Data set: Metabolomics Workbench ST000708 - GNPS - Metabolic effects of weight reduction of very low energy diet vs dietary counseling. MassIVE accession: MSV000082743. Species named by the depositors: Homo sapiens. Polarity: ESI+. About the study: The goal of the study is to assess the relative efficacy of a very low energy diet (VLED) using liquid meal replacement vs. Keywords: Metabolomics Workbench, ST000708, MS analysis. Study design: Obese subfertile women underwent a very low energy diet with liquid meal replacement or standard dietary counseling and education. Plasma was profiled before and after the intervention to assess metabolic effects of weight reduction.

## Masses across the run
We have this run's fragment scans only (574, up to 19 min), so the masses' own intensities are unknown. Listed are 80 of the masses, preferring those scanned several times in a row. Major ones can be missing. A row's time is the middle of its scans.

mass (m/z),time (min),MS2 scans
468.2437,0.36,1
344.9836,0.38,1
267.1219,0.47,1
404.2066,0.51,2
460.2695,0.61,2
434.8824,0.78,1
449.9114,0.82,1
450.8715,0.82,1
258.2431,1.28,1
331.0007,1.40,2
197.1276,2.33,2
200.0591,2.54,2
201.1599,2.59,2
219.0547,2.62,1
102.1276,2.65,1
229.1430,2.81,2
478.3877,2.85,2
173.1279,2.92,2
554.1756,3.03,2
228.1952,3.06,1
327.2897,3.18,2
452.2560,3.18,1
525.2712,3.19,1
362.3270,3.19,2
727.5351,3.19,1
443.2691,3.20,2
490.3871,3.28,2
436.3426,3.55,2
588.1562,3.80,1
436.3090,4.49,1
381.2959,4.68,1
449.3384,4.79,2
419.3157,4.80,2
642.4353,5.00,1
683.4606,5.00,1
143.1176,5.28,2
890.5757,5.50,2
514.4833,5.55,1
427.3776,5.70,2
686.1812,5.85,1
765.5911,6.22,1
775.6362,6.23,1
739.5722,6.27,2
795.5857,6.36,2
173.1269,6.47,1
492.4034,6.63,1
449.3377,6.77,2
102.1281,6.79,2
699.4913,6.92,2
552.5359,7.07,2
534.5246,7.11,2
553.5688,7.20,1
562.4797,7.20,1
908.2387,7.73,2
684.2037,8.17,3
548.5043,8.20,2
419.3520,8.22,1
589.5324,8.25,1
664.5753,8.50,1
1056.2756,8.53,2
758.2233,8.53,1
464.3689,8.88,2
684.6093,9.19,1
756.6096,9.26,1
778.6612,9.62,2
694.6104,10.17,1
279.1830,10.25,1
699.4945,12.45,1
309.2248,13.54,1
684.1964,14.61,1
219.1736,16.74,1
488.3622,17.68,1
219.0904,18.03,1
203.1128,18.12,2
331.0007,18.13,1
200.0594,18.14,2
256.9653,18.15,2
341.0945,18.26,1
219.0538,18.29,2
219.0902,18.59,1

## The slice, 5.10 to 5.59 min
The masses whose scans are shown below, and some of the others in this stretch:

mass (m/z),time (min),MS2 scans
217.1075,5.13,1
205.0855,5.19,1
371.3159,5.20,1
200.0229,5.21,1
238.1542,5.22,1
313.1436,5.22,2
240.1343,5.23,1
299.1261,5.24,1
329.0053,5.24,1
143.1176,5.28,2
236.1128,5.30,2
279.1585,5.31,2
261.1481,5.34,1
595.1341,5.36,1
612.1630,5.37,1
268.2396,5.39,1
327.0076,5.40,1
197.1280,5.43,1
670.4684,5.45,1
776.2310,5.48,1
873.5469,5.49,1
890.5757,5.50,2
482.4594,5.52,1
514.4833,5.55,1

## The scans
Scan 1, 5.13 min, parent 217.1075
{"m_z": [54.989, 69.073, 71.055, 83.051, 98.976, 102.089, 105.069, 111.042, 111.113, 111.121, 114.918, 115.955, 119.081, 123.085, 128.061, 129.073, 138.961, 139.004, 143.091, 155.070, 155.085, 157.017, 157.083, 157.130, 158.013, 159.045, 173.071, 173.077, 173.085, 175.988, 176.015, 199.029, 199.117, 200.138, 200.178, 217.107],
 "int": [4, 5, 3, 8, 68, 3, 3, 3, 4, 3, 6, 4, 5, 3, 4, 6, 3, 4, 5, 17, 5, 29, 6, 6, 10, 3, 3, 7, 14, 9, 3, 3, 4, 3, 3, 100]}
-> Tentative composition C10H17O5+. The call may need more than this one scan.

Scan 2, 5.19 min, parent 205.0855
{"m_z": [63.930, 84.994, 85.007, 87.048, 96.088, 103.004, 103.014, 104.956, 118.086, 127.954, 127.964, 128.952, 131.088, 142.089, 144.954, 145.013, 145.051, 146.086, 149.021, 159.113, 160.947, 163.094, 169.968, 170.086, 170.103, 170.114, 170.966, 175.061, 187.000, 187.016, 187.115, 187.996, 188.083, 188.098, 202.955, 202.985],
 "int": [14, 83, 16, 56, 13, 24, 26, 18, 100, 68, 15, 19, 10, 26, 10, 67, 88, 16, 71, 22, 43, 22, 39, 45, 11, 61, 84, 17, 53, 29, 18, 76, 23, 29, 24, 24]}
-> Mass differences fit C4H8 to 149.021. No formula scored well. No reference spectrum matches.

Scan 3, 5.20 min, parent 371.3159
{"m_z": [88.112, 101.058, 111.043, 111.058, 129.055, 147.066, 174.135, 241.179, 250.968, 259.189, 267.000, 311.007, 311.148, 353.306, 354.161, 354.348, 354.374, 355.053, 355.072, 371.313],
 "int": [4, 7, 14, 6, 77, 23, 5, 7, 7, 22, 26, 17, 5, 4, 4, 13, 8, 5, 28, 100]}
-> Fragments: 259.189 C14H27O4+, 241.179 C14H25O3+, 147.066 C6H11O4+, 129.055 C6H9O3+, 111.043 C6H7O2+, 101.058 C5H9O2+. Likely formula C22H42O4 ([M+H]+, ion C22H43O4+).

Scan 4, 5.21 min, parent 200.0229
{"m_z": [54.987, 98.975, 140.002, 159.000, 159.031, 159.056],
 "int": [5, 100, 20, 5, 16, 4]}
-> Reads as calcium adduct ion (CaC6H10NO4+).

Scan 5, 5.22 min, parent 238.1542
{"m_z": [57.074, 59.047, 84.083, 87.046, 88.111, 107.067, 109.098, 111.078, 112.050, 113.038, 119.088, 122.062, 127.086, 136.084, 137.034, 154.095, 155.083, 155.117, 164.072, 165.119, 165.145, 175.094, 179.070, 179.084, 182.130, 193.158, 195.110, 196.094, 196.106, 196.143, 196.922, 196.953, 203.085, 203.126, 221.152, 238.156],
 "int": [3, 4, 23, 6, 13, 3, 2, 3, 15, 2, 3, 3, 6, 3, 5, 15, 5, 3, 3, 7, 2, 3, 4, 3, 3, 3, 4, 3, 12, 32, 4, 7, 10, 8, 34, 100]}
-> Mass differences fit C2H2O to 196.143, C3H6 to 196.106. Fragments with one fitting formula: 88.111 C5H14N+. No formula scored well. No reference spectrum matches.

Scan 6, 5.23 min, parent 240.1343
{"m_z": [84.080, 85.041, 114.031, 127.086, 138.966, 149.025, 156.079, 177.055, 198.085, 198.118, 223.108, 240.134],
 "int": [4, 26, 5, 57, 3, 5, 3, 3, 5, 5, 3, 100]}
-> Tentative composition C11H18N3O3+.

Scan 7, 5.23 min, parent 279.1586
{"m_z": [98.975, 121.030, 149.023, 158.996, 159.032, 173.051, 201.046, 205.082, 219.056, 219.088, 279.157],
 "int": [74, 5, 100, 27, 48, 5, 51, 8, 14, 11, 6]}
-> Reads as calcium adduct ion (CaC10H27N2O4+).

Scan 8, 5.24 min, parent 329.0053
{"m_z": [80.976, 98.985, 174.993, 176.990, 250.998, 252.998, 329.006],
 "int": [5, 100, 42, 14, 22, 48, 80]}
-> No formula scored well. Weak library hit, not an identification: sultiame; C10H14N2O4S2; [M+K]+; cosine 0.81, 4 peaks.

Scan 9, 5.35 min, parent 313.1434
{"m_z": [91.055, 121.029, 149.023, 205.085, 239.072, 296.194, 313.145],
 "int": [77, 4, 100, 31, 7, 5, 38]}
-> Peaks explained: 149.023 C8H5O3+, 91.055 C7H7+. [M+H]+ of C19H20O4; probably Benzyl butyl phthalate, CCCCOC(=O)c1ccccc1C(=O)OCc1ccccc1 or a near isomer.
Structure candidates for C19H20O4 [M+H]+, most likely first: Benzyl butyl phthalate, CCCCOC(=O)c1ccccc1C(=O)OCc1ccccc1: 0.45; something else: 0.55

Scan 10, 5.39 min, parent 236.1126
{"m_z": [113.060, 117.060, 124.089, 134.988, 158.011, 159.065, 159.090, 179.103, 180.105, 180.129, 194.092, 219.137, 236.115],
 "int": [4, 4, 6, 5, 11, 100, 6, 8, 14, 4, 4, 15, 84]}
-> Ranked ion formulas (unconfirmed): C9H18NO6+, score 0.18. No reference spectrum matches.

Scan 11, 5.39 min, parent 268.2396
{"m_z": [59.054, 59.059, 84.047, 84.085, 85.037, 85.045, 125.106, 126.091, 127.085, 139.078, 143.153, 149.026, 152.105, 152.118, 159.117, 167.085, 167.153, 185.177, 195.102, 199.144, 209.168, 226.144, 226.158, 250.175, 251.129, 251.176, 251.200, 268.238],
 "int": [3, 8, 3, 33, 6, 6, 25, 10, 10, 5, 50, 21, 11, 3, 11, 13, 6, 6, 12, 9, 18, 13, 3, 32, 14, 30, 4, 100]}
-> Fragments with one fitting formula: 143.153 C8H19N2+, 59.059 C2H7N2+. No formula scored well. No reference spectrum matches.

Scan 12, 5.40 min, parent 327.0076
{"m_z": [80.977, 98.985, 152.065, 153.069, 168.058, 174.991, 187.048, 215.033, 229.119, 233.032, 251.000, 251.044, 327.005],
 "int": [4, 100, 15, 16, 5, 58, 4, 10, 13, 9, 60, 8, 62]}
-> Tentative composition C9H19Cl3O4P+.

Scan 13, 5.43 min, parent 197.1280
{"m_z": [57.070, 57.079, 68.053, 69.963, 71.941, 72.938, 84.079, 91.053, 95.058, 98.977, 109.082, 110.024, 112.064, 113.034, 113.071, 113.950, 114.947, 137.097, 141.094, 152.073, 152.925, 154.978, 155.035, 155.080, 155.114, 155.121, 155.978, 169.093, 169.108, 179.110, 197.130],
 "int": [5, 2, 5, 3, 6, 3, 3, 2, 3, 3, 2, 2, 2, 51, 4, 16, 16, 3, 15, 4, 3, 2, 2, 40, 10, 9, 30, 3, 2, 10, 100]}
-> Mass differences fit C3H6 to 155.080. Fragments with one fitting formula: 113.071 C5H9N2O+, 84.079 C5H10N+, 57.070 C4H9+. No formula scored well. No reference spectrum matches.

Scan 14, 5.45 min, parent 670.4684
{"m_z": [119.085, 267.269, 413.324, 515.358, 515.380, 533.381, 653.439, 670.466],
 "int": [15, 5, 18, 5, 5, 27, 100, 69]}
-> Mass differences fit NH3 to 653.439. Likely formula C40H60O7 ([M+NH4]+, ion C40H64NO7+).

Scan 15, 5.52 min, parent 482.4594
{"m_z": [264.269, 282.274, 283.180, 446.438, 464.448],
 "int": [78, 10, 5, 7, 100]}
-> Mass differences fit H2O to 464.448. A weak lead: Cer 30:1;O2, C30H59NO3, [M+H]+.

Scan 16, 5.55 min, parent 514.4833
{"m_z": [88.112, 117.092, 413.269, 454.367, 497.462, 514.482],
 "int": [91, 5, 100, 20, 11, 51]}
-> Fragments with one fitting formula: 117.092 C6H13O2+, 88.112 C5H14N+. No formula scored well. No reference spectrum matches.

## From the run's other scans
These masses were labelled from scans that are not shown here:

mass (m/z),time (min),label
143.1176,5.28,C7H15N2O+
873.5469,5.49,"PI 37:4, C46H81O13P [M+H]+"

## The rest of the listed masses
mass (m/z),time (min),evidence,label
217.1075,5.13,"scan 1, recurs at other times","tentatively C10H17O5+ (perhaps background, or a peak's tail)"
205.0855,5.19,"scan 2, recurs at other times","unlabelled (perhaps background, or a peak's tail)"
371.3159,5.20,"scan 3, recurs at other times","probably C22H42O4 [M+H]+ (perhaps background, or a peak's tail)"
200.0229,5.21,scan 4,probably a calcium adduct ion
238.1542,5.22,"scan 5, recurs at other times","unlabelled (perhaps background, or a peak's tail)"
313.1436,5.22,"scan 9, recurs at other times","likely Benzyl butyl phthalate or an isomer, C19H20O4 [M+H]+, usually a lab contaminant (perhaps background, or a peak's tail)"
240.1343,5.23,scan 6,tentatively C11H18N3O3+
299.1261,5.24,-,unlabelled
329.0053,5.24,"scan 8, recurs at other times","unlabelled (perhaps background, or a peak's tail)"
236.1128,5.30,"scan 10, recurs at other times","unlabelled (perhaps background, or a peak's tail)"
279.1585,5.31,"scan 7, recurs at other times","probably a calcium adduct ion (perhaps background, or a peak's tail)"
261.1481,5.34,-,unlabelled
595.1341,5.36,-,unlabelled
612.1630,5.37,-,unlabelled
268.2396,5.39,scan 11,unlabelled
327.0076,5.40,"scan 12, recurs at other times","tentatively C9H19Cl3O4P+ (perhaps background, or a peak's tail)"
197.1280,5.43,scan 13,unlabelled
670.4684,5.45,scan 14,probably C40H60O7 [M+NH4]+
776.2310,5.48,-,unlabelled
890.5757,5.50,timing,probably [M+NH4]+ of the molecule that gives 873.5469 (PI 37:4)
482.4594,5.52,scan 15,"tentatively Cer 30:1;O2, C30H59NO3 [M+H]+"
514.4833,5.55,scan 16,unlabelled

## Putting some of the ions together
- At 5.49 min, 2 masses probably come from one molecule, PI 37:4 (C46H81O13P): 873.5469 [M+H]+ and 890.5757 [M+NH4]+.